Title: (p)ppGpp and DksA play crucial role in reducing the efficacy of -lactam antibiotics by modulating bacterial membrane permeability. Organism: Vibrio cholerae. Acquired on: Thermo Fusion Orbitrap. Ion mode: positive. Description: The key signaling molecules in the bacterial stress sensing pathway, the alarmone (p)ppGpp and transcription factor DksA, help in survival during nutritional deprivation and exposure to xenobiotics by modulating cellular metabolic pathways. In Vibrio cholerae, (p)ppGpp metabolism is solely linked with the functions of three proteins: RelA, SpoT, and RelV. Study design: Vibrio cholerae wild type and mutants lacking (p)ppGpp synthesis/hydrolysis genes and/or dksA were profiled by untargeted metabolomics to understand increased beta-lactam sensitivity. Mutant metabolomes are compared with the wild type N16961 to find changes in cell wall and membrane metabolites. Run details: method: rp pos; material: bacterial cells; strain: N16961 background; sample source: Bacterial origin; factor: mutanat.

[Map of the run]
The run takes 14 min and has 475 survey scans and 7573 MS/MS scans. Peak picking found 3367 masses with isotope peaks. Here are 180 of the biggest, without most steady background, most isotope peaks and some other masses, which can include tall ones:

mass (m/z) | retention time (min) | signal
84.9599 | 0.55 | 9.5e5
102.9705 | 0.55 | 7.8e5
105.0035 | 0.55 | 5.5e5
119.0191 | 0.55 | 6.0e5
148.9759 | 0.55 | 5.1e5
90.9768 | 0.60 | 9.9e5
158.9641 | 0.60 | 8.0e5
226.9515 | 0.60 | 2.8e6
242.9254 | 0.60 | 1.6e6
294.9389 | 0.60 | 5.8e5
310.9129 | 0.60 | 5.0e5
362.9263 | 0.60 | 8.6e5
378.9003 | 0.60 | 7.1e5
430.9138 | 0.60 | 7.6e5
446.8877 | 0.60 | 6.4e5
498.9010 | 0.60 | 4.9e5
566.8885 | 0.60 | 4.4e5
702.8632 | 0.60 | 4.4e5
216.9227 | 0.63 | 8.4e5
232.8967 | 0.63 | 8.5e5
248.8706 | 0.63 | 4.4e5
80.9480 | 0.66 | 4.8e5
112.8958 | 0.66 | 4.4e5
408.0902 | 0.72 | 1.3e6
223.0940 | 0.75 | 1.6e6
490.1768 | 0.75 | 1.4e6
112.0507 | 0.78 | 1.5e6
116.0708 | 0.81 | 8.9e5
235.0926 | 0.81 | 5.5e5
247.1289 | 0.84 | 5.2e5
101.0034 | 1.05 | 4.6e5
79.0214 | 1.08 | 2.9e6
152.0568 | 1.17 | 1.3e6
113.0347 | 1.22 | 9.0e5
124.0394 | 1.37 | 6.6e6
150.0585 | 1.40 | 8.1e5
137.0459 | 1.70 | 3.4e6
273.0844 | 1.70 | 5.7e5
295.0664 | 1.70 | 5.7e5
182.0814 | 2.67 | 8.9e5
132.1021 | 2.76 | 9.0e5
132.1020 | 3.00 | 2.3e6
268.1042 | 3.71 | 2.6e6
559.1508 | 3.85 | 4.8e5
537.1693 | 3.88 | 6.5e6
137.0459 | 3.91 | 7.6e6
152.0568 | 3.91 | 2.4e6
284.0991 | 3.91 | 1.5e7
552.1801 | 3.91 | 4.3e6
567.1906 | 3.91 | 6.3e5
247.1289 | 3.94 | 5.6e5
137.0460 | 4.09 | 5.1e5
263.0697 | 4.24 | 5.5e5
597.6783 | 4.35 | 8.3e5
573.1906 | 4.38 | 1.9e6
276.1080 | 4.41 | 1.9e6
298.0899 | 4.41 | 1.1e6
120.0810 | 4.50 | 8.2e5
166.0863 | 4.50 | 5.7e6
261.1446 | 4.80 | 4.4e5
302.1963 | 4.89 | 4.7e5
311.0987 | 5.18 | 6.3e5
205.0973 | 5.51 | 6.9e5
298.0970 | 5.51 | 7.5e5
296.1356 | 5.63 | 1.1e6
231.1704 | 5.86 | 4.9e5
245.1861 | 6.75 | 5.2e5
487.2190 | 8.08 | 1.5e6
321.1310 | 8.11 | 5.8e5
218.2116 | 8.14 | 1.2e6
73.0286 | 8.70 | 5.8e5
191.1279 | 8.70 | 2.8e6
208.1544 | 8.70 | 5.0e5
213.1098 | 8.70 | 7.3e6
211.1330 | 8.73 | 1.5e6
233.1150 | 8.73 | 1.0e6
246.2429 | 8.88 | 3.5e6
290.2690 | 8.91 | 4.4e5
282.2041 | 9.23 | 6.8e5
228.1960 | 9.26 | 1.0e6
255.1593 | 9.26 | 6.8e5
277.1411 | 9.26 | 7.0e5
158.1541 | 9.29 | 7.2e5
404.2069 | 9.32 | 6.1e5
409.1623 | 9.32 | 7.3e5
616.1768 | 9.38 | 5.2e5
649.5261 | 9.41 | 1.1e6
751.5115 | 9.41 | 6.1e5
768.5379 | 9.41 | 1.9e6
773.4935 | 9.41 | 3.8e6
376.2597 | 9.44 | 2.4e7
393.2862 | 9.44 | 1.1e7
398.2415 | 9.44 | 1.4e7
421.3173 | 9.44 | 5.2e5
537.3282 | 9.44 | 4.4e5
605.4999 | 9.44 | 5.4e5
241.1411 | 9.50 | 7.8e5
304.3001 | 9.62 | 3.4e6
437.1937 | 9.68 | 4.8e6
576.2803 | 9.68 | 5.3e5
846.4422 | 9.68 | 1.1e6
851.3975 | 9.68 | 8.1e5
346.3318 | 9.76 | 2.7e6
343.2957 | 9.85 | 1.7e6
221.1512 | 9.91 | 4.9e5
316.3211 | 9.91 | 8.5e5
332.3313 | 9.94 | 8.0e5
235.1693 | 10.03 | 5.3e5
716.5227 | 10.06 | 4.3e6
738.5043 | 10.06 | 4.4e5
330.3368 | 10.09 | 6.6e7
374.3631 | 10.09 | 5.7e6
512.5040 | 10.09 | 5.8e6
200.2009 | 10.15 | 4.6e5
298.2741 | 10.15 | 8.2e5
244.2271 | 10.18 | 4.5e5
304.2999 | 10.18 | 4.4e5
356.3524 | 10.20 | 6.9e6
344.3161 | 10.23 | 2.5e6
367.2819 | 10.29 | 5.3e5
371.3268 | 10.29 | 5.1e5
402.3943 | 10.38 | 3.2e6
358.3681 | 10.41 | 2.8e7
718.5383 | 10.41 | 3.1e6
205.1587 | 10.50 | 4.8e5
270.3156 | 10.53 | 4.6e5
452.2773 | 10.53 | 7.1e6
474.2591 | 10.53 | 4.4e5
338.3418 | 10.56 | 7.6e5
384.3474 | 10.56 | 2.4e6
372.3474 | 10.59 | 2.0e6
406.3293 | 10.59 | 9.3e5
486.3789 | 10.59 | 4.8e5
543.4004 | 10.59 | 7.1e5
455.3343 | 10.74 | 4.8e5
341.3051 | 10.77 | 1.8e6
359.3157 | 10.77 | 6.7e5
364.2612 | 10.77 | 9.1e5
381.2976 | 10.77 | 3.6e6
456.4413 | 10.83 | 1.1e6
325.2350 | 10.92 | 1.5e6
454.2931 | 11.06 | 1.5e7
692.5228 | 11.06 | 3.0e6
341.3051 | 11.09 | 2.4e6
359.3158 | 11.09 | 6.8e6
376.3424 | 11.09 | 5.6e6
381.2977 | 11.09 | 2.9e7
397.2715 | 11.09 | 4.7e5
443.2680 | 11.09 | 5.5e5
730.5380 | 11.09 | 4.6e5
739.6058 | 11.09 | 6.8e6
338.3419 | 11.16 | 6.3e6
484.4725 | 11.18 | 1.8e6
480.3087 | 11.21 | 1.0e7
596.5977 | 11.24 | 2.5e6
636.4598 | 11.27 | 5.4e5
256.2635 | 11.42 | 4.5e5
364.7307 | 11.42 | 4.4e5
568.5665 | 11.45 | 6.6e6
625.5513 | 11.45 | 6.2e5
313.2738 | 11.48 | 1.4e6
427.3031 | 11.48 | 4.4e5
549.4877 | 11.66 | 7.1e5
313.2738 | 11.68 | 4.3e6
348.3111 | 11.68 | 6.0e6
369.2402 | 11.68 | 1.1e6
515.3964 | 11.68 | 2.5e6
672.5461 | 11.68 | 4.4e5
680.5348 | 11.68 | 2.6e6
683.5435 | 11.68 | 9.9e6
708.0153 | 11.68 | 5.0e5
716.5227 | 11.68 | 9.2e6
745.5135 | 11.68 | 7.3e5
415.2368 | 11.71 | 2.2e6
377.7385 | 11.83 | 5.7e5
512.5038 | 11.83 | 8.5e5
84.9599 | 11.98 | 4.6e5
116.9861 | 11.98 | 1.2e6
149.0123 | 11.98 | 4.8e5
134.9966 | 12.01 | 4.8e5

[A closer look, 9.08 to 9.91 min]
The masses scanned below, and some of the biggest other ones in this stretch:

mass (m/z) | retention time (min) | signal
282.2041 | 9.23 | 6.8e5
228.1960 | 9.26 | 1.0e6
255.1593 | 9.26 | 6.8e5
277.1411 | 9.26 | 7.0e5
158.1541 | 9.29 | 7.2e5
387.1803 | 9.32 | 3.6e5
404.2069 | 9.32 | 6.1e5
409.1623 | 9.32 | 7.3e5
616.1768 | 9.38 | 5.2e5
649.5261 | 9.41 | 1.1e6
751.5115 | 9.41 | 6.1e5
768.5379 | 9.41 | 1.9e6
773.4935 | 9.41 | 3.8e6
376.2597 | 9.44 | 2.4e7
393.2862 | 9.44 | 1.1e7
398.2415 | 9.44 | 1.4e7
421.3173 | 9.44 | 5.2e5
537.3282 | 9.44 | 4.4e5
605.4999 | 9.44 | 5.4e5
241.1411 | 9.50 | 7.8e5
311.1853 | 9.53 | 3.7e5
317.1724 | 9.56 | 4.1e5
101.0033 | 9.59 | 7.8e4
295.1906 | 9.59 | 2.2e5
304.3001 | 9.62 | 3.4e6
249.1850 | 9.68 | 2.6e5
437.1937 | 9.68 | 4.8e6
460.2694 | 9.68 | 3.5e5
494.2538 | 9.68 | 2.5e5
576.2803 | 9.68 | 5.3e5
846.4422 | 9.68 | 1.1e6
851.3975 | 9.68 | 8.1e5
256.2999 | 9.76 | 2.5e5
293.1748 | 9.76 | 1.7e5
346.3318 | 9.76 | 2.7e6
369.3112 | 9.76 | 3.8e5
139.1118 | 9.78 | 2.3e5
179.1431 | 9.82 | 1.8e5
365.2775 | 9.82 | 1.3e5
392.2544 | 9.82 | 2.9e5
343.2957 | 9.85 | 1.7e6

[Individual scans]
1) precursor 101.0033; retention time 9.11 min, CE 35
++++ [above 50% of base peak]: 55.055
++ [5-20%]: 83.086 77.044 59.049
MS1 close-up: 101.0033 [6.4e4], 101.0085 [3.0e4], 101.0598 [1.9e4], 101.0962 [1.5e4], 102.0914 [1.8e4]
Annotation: Ion formula C2H6NaOS+; adduct and structure open. This ion alone may not settle the call. Some main peaks are unassigned, so the spectrum may be mixed. The spectrum may be mixed.

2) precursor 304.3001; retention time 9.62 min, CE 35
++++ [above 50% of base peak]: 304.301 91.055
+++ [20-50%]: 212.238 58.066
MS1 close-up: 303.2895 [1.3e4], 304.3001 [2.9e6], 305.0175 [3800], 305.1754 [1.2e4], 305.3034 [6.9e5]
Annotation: Ion formula C21H38N+; adduct and structure open. Estimated probability 1.00.

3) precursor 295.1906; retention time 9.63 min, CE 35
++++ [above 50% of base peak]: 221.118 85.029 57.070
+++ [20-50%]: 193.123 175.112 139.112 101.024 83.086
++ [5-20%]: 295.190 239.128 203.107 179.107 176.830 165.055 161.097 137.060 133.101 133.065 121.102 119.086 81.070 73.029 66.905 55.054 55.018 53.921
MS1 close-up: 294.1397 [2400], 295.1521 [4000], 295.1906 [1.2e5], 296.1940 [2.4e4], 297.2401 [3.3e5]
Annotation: Ion C17H27O4+, likely [M+H]+ of C17H26O4; structure open. Estimated probability 0.87.

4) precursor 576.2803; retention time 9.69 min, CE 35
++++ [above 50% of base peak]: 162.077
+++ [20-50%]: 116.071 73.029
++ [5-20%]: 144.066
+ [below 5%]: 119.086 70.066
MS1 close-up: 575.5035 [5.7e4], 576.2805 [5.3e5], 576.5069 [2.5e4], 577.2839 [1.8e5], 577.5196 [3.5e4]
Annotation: Formula only (level 4): ion C30H42NO10+; adduct uncertain.

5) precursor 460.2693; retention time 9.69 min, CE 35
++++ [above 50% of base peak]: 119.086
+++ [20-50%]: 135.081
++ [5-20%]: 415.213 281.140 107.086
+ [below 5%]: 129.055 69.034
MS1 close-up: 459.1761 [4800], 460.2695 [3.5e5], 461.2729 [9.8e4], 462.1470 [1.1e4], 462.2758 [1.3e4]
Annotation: Level 4: C26H38NO6+.

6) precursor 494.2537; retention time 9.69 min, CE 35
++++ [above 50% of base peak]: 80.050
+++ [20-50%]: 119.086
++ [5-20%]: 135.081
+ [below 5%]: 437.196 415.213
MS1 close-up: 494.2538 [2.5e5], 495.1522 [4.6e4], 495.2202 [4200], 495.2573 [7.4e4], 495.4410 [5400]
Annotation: Level 4: C29H36NO6+.

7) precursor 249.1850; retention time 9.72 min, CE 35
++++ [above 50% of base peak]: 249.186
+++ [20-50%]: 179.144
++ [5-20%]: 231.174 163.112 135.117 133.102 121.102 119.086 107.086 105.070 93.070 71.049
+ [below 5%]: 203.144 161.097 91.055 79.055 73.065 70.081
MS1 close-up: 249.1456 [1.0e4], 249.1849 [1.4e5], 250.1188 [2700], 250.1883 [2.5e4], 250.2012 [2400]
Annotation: Ion formula C16H25O2+; adduct and structure open. Estimated probability 0.99.

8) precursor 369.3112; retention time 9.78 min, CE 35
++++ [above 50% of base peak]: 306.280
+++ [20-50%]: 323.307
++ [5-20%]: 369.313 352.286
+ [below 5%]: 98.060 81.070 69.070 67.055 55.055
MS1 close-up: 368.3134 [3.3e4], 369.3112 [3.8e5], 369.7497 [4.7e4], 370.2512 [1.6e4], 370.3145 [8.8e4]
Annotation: Ion C21H41N2O3+, likely [M+H]+ of C21H40N2O3; structure open. Estimated probability 0.95.

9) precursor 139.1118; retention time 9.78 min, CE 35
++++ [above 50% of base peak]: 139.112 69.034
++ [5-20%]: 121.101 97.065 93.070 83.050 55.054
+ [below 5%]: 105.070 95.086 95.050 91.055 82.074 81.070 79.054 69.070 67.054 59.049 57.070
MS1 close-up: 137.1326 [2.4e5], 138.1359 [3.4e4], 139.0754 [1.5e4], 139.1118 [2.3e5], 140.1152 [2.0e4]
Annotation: Isophorone, C9H14O, [M+H]+, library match (level 2). SMILES CC1=CC(=O)CC(C)(C)C1

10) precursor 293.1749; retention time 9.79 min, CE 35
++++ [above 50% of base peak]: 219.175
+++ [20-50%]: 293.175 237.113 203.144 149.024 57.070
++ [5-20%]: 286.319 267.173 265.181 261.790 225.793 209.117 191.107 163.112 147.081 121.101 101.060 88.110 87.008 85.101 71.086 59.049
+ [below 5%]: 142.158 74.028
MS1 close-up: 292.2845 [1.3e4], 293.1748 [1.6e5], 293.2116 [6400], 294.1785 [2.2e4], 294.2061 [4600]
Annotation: Ion C17H25O4+, likely [M+H]+ of C17H24O4; structure open. Estimated probability 0.95.

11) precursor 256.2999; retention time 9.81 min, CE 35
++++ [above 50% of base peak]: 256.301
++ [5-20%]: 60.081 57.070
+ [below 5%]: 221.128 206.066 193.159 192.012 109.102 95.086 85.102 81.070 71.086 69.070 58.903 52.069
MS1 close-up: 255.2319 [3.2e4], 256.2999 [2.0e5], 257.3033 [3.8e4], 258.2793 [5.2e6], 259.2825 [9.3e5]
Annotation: [M]+ of C17H38N: Trimethyltetradecylammonium, CCCCCCCCCCCCCC[N+](C)(C)C, or an isomer much like it. Estimated probability 0.90. Class: Organonitrogen compounds.

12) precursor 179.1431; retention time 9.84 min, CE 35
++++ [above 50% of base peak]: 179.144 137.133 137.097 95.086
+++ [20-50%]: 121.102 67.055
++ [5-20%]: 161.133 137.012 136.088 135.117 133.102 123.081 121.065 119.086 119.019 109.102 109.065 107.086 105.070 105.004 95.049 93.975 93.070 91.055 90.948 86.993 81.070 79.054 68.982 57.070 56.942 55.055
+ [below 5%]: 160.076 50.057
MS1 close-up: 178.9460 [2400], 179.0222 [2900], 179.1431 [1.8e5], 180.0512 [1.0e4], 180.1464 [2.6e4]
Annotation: Ion C12H19O+, likely [M+H]+ of C12H18O; structure open. Estimated probability 0.74.

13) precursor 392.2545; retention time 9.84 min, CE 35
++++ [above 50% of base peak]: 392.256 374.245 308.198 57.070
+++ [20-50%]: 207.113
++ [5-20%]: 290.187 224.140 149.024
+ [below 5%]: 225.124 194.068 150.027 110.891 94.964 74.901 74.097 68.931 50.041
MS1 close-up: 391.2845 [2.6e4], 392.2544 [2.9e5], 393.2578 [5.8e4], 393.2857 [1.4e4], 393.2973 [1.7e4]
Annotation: Ion C21H34N3O4+, likely [M+H]+ of C21H33N3O4; structure open. Estimated probability 0.74.
Possible structures for C21H33N3O4 [M+H]+ (probability):
- CC(C)(C)C(=O)Nc1cc(NC(=O)C(C)(C)C)c(O)c(NC(=O)C(C)(C)C)c1 (in silico) 19%
- not listed 81%

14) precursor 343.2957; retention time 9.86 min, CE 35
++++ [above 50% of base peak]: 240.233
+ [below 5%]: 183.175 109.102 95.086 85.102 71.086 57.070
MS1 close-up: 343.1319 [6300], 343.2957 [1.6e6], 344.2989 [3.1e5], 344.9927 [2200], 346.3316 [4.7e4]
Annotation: Lauramidopropyl betaine, C19H38N2O3, [M+H]+, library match (level 2). SMILES C[N+](C)(CCCNC(=O)CCCCCCCCCCC)CC(=O)[O-] Chain, branch and double-bond positions are not determined.

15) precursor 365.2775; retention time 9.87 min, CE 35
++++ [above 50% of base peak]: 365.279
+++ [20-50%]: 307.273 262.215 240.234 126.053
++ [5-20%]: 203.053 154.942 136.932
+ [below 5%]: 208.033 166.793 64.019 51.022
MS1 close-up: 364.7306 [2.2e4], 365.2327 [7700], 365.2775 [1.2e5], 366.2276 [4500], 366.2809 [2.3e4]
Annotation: Appears at about the same time as scan 14, and the two masses fit one molecule, C19H38N2O3, as [M+H]+ there and [M+Na]+ here. [M+Na]+ of C19H38N2O3: Lauramidopropyl betaine, CCCCCCCCCCCC(=O)NCCC[N+](C)(C)CC(=O)[O-], or an isomer much like it. Estimated probability 0.90.

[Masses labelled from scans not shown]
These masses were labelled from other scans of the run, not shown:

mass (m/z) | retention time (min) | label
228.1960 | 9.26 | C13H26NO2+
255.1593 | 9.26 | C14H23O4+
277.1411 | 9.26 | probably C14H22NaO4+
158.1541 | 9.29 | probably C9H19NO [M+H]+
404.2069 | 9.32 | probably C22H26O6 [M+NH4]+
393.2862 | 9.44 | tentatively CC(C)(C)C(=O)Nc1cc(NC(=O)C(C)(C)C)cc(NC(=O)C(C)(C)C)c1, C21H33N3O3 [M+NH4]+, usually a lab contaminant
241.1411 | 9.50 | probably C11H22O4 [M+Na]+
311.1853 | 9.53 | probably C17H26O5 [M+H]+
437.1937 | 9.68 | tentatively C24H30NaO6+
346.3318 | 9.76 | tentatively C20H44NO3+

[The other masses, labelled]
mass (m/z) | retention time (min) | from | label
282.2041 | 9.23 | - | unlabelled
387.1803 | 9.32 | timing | probably [M+H]+ of the molecule that gives 404.2069 (C22H26O6)
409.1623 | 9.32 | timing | probably [M+Na]+ of the molecule that gives 404.2069 (C22H26O6)
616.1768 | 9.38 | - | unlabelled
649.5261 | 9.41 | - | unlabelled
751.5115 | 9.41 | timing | probably [2M+H]+ of the molecule that gives 393.2862 (C21H33N3O3), usually a lab contaminant
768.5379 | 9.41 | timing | probably [2M+NH4]+ of the molecule that gives 393.2862 (C21H33N3O3), usually a lab contaminant
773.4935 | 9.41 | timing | probably [2M+Na]+ of the molecule that gives 393.2862 (C21H33N3O3), usually a lab contaminant
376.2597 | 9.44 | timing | probably [M+H]+ of the molecule that gives 393.2862 (C21H33N3O3), usually a lab contaminant
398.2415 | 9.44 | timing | probably [M+Na]+ of the molecule that gives 393.2862 (C21H33N3O3), usually a lab contaminant
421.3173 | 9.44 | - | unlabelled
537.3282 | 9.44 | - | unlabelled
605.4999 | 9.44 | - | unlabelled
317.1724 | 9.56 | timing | probably [M+Na]+ of the molecule that gives 295.1906 (C17H26O4)
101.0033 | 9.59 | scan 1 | probably C2H6NaOS+ (the spectrum may be mixed)
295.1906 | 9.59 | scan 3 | probably C17H26O4 [M+H]+
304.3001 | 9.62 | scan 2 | C21H38N+
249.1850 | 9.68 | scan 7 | C16H25O2+
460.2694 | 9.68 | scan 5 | C26H38NO6+
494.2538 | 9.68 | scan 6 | C29H36NO6+
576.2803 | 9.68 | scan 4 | C30H42NO10+
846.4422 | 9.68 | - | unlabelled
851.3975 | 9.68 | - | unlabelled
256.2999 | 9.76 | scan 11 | Trimethyltetradecylammonium or an isomer, C17H38N [M]+, usually a lab contaminant
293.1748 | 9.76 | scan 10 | probably C17H24O4 [M+H]+
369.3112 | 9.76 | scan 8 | probably C21H40N2O3 [M+H]+
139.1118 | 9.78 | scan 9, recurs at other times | putatively Isophorone, C9H14O [M+H]+ (perhaps background, or a peak's tail)
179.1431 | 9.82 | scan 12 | probably C12H18O [M+H]+
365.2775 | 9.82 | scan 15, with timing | probably [M+Na]+ of the molecule that gives 343.2957 (putatively Lauramidopropyl betaine or an isomer), usually a lab contaminant
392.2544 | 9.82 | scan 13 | probably C21H33N3O4 [M+H]+
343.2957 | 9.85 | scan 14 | putatively Lauramidopropyl betaine or an isomer, C19H38N2O3 [M+H]+, usually a lab contaminant

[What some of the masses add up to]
- At 9.32 min, 3 masses probably come from one molecule, C22H26O6: 404.2069 [M+NH4]+, 387.1803 [M+H]+ and 409.1623 [M+Na]+.
- At 9.44 min, 6 masses probably come from one molecule, tentatively CC(C)(C)C(=O)Nc1cc(NC(=O)C(C)(C)C)cc(NC(=O)C(C)(C)C)c1 (C21H33N3O3), usually a lab contaminant: 393.2862 [M+NH4]+, 376.2597 [M+H]+, 398.2415 [M+Na]+, 751.5115 [2M+H]+, 773.4935 [2M+Na]+ and 768.5379 [2M+NH4]+.
- At 9.59 min, 2 masses probably come from one molecule, C17H26O4: 295.1906 [M+H]+ and 317.1724 [M+Na]+.
- At 9.85 min, 2 masses probably come from one molecule, putatively Lauramidopropyl betaine or an isomer (C19H38N2O3), usually a lab contaminant: 343.2957 [M+H]+ and 365.2775 [M+Na]+.